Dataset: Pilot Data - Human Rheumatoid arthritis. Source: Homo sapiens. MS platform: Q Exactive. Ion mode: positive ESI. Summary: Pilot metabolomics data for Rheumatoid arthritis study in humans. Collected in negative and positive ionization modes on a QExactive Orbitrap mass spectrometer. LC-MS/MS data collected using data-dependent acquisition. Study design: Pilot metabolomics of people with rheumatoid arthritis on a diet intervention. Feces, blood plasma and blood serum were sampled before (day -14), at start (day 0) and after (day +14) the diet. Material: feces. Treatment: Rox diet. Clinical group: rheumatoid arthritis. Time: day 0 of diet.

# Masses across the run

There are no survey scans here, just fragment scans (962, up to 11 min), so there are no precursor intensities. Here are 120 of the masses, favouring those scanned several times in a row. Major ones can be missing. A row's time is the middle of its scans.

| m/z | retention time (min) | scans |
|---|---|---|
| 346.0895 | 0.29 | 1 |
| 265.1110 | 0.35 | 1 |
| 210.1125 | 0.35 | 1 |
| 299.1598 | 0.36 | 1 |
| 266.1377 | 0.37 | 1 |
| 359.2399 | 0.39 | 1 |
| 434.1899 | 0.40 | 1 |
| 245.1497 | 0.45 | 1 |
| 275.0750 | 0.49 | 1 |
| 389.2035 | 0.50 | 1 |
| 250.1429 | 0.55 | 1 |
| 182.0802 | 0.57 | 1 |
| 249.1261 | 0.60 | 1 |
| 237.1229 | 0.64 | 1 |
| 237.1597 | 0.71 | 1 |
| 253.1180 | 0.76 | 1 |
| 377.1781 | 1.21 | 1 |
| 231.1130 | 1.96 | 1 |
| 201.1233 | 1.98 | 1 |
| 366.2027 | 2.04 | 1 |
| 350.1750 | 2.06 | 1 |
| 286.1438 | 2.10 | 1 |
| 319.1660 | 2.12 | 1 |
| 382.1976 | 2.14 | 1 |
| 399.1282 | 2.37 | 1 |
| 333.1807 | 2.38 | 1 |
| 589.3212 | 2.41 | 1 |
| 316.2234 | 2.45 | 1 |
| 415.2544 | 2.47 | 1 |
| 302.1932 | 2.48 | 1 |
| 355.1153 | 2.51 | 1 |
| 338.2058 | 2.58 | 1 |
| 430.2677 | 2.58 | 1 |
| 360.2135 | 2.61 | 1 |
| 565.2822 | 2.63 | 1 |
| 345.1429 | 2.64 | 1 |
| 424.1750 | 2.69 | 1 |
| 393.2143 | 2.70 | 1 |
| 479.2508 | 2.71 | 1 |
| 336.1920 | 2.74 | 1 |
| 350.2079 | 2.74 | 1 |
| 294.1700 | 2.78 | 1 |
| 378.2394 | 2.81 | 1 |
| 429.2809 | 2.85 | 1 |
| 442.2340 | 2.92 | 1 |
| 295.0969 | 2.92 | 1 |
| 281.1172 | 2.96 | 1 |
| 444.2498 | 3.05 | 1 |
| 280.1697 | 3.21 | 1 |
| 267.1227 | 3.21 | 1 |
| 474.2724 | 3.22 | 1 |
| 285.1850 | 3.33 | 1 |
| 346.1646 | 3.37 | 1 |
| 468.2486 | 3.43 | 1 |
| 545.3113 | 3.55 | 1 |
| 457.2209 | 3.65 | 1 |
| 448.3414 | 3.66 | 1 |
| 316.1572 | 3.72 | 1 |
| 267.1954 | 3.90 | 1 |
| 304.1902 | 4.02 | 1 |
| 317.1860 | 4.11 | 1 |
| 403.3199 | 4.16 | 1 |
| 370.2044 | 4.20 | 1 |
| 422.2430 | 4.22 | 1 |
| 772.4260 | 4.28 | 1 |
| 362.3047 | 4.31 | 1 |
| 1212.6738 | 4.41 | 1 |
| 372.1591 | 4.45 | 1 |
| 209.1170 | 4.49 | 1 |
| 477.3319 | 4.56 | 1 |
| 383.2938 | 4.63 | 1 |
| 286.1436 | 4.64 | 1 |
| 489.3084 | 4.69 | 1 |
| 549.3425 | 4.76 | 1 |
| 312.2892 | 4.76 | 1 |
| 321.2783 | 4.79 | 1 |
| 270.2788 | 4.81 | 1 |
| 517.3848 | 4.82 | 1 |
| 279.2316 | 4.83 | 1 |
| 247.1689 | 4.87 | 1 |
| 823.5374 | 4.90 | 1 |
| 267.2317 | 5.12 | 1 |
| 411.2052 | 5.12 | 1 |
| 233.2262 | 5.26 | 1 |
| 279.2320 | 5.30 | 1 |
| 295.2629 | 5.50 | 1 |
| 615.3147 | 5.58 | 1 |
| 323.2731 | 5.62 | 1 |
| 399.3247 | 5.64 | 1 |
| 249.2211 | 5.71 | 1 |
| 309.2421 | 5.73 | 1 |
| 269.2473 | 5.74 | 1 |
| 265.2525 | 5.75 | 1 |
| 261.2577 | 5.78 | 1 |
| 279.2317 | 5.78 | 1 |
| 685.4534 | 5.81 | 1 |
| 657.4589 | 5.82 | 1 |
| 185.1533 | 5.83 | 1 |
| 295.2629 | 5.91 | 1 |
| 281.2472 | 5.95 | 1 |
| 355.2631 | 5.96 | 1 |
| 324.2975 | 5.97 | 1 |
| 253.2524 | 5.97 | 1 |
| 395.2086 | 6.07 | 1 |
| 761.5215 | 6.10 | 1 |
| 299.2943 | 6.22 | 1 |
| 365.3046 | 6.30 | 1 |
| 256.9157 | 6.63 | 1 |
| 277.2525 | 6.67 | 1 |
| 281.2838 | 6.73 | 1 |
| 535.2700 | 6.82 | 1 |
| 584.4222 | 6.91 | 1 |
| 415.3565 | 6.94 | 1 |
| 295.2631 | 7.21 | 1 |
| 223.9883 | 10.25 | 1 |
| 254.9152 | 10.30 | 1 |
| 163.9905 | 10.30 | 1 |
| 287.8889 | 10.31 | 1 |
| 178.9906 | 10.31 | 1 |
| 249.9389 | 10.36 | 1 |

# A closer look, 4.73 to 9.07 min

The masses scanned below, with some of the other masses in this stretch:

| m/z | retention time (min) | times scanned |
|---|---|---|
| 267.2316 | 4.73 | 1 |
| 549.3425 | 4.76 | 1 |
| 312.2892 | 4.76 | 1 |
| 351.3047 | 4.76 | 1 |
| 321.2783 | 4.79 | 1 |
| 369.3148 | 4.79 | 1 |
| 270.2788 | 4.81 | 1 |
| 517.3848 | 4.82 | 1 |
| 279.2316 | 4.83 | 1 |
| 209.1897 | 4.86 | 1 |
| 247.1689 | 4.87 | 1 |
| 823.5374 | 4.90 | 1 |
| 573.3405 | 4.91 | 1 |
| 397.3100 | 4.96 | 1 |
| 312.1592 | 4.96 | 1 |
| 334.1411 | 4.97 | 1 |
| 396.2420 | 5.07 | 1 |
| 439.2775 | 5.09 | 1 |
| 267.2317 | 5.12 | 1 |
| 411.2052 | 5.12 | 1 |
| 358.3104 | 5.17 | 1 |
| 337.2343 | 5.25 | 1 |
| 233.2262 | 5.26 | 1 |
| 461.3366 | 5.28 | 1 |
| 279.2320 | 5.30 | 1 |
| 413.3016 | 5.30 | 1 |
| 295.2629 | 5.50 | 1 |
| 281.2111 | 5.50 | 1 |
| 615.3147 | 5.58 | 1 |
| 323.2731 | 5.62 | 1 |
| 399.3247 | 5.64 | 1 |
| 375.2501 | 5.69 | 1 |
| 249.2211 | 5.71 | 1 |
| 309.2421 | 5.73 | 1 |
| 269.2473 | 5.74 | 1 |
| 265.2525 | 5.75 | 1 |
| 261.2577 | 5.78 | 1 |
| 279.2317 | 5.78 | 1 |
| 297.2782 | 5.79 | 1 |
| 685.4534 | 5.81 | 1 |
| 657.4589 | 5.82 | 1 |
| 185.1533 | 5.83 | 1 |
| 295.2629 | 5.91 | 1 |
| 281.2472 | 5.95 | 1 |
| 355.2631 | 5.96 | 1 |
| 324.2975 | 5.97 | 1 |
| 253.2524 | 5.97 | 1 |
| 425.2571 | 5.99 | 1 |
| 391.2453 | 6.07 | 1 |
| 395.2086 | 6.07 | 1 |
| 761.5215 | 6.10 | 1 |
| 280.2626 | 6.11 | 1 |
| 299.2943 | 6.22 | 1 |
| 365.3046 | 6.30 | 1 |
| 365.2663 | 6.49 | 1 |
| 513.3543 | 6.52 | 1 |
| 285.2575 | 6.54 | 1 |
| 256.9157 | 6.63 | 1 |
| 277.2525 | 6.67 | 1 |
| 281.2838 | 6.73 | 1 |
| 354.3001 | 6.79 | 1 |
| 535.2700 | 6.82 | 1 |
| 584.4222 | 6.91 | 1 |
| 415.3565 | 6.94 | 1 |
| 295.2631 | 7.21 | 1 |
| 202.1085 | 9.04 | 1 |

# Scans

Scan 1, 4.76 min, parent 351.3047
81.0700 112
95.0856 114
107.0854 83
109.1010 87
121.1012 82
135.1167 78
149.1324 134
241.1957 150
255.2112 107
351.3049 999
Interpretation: By mass alone: 149.1324 C11H17+, 135.1167 C10H15+, 121.1012 C9H13+, 109.1010 C8H13+, 107.0854 C8H11+, 95.0856 C7H11+, 81.0700 C6H9+. No formula scored well. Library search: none.

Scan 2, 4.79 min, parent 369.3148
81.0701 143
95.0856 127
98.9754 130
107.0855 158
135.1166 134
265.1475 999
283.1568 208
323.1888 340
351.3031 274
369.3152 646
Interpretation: The ion is C26H41O+. Another ion of the same compound would help confirm this.

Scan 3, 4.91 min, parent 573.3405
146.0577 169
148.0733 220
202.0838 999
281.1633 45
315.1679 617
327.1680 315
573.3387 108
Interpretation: Candidate ion formulas, none certain: C32H46N4NaO4+ 0.10. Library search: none.

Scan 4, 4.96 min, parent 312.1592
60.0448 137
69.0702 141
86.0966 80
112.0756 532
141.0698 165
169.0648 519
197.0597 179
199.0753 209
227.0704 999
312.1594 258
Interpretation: [M+H]+ of C19H21NO3, probably Piperettine, O=C(C=CC=CC=Cc1ccc2c(c1)OCO2)N1CCCCC1. Likely class: Benzodioxoles.
Fragment ions:
  312.1594 precursor
  227.0704 C14H11O3+ (piece *C(=O)C=CC=CC=Cc1ccc2c(c1)OCO2)
  199.0753 C13H11O2+ (piece *C=CC=CC=Cc1ccc2c(c1)OCO2)
  197.0597 C13H9O2+
  169.0648 C12H9O+
  141.0698 C11H9+
  112.0756 C6H10NO+ (piece *C(=O)N1CCCCC1)
  86.0966 C5H12N+ (piece *N1CCCCC1)
  69.0702 C5H9+
  60.0448 C2H6NO+
Ranked candidates for C19H21NO3 [M+H]+:
  72% Piperettine, O=C(C=CC=CC=Cc1ccc2c(c1)OCO2)N1CCCCC1
  28% something else

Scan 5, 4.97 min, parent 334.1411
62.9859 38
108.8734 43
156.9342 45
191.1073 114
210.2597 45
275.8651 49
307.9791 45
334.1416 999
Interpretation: Elutes with scan 4, and together they fit one molecule, C19H21NO3, as [M+H]+ there and [M+Na]+ here. So this ion is probably C19H21NNaO3+.

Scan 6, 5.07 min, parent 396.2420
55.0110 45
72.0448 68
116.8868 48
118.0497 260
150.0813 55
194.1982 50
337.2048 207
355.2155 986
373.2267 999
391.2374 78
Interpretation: By mass alone: 118.0497 C4H8NO3+, 72.0448 C3H6NO+. No formula scored well. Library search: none.

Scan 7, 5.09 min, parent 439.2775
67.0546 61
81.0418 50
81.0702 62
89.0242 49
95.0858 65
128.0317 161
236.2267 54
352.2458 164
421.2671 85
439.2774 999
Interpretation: Tentative composition C21H40N2NaO6+.
Fragment ions:
  439.2774 precursor
  421.2671 C21H38N2NaO5+ (loss of H2O)
  352.2458 C18H35NNaO4+ (loss of C3H5NO2)
  128.0317 C3H7NNaO3+
  95.0858 C7H11+
  89.0242 C3H5O3+
  81.0702 C6H9+
  81.0418 C2H6N2Na+
  67.0546 C5H7+

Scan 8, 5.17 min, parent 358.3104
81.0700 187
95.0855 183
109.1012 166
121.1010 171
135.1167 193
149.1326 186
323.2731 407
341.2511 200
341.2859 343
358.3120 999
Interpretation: [M+H-H2O]+ of C24H41NO2; a weak lead is CC(CCC(N)=O)C1CCC2C3CCC4CC(O)CCC4(C)C3CCC12C or something close to it. Likely class: Steroids and steroid derivatives.
Fragment ions:
  358.3120 precursor
  323.2731 C24H35+ (loss of H2O + NH3)
  149.1326 C11H17+
  135.1167 C10H15+
  121.1010 C9H13+
  109.1012 C8H13+
  95.0855 C7H11+
  81.0700 C6H9+
Ranked candidates for C24H41NO2 [M+H-H2O]+:
  28% CC(CCC(N)=O)C1CCC2C3CCC4CC(O)CCC4(C)C3CCC12C
  16% CC(CCC(N)=O)C1CCC2C3C(O)CC4CCCCC4(C)C3CCC12C
  56% something else

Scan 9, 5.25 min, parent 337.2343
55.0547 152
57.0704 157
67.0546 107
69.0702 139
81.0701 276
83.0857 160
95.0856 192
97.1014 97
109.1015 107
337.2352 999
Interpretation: Tentative composition C18H34NaO4+. Another ion of the same compound would help confirm this.
Fragment ions:
  337.2352 precursor
  109.1015 C8H13+
  97.1014 C7H13+
  95.0856 C7H11+
  83.0857 C6H11+
  81.0701 C6H9+
  69.0702 C5H9+
  67.0546 C5H7+
  57.0704 C4H9+
  55.0547 C4H7+

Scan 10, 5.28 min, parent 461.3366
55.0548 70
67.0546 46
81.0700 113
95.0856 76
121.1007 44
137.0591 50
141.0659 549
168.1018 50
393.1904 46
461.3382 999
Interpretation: Tentative composition C27H45N2O4+.
Fragment ions:
  461.3382 precursor
  168.1018 C9H14NO2+
  141.0659 C6H9N2O2+
  137.0591 C8H9O2+
  121.1007 C9H13+
  95.0856 C7H11+
  81.0700 C6H9+
  67.0546 C5H7+
  55.0548 C4H7+

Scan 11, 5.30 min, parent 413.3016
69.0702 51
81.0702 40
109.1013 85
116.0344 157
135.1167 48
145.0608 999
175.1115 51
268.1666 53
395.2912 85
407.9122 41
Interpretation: Tentative composition C22H41N2O5+. Likely class: Carboxylic acids and derivatives. This scan alone may not settle the call.
Fragment ions:
  395.2912 C22H39N2O4+ (loss of H2O)
  175.1115 C12H15O+
  145.0608 C5H9N2O3+
  135.1167 C10H15+
  116.0344 C4H6NO3+
  109.1013 C8H13+
  69.0702 C5H9+

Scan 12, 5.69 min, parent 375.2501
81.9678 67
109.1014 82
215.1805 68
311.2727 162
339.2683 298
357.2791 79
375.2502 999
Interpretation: The ion is C21H36NaO4+. Another ion of the same compound would help confirm this.

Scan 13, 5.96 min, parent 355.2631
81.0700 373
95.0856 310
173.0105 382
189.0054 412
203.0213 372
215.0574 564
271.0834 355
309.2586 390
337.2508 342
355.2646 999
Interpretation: Tentative composition C24H35O2+.

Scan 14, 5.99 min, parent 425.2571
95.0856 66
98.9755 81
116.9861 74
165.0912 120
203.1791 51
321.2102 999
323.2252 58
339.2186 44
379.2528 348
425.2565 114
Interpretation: Neutral losses: CH2O2 to 379.2528. By mass alone: 165.0912 C10H13O2+, 95.0856 C7H11+. Candidate ion formulas, none certain: C21H37N4O3S+ 0.14. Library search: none.

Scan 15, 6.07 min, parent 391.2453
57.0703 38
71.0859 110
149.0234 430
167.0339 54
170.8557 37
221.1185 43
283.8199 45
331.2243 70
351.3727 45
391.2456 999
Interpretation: Ion C21H36NaO5+, likely [M+Na]+ of C21H36O5; structure open. This scan alone may not settle the call.
Fragment ions:
  391.2456 precursor
  331.2243 C19H32NaO3+ (loss of C2H4O2)
  167.0339 C8H7O4+
  149.0234 C8H5O3+
  71.0859 C5H11+
  57.0703 C4H9+
Ranked candidates for C21H36O5 [M+Na]+:
  8% [(2R,4R)-2-acetyloxy-1-hydroxyheptadec-16-yn-4-yl] acetate, C#CCCCCCCCCCCCC(CC(CO)OC(C)=O)OC(C)=O
  5% 1,2r-diacetoxy-4r-hydroxy-n-heptadeca-16-yne, C#CCCCCCCCCCCCC(O)CC(COC(C)=O)OC(C)=O
  87% something else

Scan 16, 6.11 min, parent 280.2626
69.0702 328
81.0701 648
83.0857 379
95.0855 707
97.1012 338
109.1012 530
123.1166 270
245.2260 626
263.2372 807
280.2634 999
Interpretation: A weak lead: FA 18:2 amide, C18H33NO, [M+H]+.
Fragment ions:
  280.2634 precursor
  263.2372 C18H31O+ (loss of NH3)
  245.2260 C18H29+ (loss of H2O + NH3)
  123.1166 C9H15+
  109.1012 C8H13+
  97.1012 C7H13+
  95.0855 C7H11+
  83.0857 C6H11+
  81.0701 C6H9+
  69.0702 C5H9+

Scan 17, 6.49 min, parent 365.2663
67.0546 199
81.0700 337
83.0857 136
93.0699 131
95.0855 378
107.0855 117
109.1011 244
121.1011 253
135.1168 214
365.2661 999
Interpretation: Ion C20H38NaO4+, likely [M+Na]+ of C20H38O4; structure open. Likely class: Fatty Acyls.
Fragment ions:
  365.2661 precursor
  135.1168 C10H15+
  121.1011 C9H13+
  109.1011 C8H13+
  107.0855 C8H11+
  95.0855 C7H11+
  93.0699 C7H9+
  83.0857 C6H11+
  81.0700 C6H9+
  67.0546 C5H7+
Ranked candidates for C20H38O4 [M+Na]+:
  14% 12-acetyloxyoctadecanoic acid, CCCCCCC(CCCCCCCCCCC(=O)O)OC(C)=O
  8% 9-acetyloxyoctadecanoic acid, CCCCCCCCCC(CCCCCCCC(=O)O)OC(C)=O
  5% 8-acetyloxyoctadecanoic acid, CCCCCCCCCCC(CCCCCCC(=O)O)OC(C)=O
  5% 10-acetyloxyoctadecanoic acid, CCCCCCCCC(CCCCCCCCC(=O)O)OC(C)=O
  68% something else

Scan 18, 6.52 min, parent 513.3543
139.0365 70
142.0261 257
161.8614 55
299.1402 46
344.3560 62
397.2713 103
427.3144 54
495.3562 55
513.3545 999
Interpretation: Tentative composition C30H50NaO5+. Another ion of the same compound would help confirm this.
Fragment ions:
  513.3545 precursor
  397.2713 C24H38NaO3+
  142.0261 C6H6O4+•
  139.0365 C5H8NaO3+

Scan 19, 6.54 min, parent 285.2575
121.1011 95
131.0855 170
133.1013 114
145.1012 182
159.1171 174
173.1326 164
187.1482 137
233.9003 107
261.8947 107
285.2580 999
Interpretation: The ion is C21H33+.
Fragment ions:
  285.2580 precursor
  187.1482 C14H19+ (loss of C7H14)
  173.1326 C13H17+
  159.1171 C12H15+
  145.1012 C11H13+
  133.1013 C10H13+
  131.0855 C10H11+
  121.1011 C9H13+

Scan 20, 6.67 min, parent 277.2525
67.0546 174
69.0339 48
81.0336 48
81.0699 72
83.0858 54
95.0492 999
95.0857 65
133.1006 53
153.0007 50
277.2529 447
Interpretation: The ion is C19H33O+.
Fragment ions:
  277.2529 precursor
  133.1006 C10H13+
  95.0857 C7H11+
  95.0492 C6H7O+
  83.0858 C6H11+
  81.0699 C6H9+
  81.0336 C5H5O+
  69.0339 C4H5O+
  67.0546 C5H7+

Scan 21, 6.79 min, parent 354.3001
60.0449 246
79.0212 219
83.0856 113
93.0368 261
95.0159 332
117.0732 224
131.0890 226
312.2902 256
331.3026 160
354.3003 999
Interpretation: Tentative composition C21H40NO3+. This spectrum alone may not be enough to confirm it.

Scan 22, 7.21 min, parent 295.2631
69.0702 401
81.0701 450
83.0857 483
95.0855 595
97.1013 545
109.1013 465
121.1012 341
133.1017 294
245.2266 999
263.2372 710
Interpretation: A weak lead: FA 18:1;O methyl ester, C19H36O3, [M+H-H2O]+.
Fragment ions:
  263.2372 C18H31O+ (loss of CH4O)
  245.2266 C18H29+
  133.1017 C10H13+
  121.1012 C9H13+
  109.1013 C8H13+
  97.1013 C7H13+
  95.0855 C7H11+
  83.0857 C6H11+
  81.0701 C6H9+
  69.0702 C5H9+

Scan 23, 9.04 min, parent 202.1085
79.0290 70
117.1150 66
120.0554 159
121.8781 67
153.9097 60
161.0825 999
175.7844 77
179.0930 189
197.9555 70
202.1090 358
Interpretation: The ion is C10H12N5+. This scan alone may not settle the call.
Fragment ions:
  202.1090 precursor
  161.0825 C8H9N4+ (loss of C2H3N)
  120.0554 C6H6N3+ (loss of C4H6N2)
  79.0290 C4H3N2+

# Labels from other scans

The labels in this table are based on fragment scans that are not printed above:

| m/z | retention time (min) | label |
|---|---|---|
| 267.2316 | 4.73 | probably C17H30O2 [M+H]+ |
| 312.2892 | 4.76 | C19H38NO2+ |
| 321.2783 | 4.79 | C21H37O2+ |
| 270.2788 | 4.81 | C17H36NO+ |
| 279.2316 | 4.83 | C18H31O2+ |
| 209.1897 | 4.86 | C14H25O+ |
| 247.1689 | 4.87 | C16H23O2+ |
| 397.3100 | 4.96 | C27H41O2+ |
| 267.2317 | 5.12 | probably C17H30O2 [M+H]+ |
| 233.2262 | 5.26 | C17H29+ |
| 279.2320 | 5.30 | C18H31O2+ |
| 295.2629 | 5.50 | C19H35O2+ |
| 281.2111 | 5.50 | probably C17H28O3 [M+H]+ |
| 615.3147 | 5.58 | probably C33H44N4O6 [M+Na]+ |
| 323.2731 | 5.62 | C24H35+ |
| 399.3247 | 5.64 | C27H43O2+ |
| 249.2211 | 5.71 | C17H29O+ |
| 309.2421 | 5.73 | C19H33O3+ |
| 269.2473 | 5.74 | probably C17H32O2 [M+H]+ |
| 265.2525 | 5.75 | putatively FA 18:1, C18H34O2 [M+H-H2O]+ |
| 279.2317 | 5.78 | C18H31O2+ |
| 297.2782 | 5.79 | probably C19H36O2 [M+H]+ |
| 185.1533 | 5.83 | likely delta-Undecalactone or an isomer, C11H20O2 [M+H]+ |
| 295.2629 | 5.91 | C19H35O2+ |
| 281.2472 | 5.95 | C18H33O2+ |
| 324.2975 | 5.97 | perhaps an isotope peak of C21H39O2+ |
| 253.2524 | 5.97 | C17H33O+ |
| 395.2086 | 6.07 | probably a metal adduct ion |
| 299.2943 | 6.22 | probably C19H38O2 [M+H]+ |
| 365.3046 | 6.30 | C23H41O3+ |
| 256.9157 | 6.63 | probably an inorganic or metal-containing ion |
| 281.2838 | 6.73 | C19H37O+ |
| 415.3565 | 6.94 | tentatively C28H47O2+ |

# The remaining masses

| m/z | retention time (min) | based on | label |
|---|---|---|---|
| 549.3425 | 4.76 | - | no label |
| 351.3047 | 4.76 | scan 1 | no label |
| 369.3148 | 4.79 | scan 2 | probably C26H41O+ |
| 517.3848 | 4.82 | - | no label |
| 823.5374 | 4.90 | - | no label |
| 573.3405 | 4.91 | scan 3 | no label |
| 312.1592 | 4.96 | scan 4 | likely Piperettine, C19H21NO3 [M+H]+ |
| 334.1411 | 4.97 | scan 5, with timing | probably [M+Na]+ of the molecule that gives 312.1592 (likely Piperettine) |
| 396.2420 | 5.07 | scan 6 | no label |
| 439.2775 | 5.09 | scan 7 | tentatively C21H40N2NaO6+ |
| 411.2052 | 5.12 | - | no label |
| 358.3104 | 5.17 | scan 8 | tentatively CC(CCC(N)=O)C1CCC2C3CCC4CC(O)CCC4(C)C3CCC12C or an isomer, C24H41NO2 [M+H-H2O]+ |
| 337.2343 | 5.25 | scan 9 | tentatively C18H34NaO4+ |
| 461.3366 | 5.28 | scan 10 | tentatively C27H45N2O4+ |
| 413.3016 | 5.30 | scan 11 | tentatively C22H41N2O5+ |
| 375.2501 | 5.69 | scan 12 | probably C21H36NaO4+ |
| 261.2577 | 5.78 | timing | probably [M+H-2H2O]+ of the molecule that gives 297.2782 (C19H36O2) |
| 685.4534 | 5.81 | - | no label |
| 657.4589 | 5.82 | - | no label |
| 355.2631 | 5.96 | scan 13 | tentatively C24H35O2+ |
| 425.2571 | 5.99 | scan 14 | no label |
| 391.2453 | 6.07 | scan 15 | probably C21H36O5 [M+Na]+ |
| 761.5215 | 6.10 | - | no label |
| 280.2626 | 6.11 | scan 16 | tentatively FA 18:2 amide, C18H33NO [M+H]+ |
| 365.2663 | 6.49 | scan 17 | probably C20H38O4 [M+Na]+ |
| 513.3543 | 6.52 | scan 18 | tentatively C30H50NaO5+ |
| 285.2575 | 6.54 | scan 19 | C21H33+ |
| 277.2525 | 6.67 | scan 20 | C19H33O+ |
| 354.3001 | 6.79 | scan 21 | tentatively C21H40NO3+ |
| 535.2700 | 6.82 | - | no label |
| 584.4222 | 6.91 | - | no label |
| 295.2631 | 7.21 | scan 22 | tentatively FA 18:1;O methyl ester, C19H36O3 [M+H-H2O]+ |
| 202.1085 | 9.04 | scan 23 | probably C10H12N5+ |

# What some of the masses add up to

- At 4.96 min, 2 masses probably come from one molecule, likely Piperettine (C19H21NO3): 312.1592 [M+H]+ and 334.1411 [M+Na]+.
- At 5.79 min, 2 masses probably come from one molecule, C19H36O2: 297.2782 [M+H]+ and 261.2577 [M+H-2H2O]+.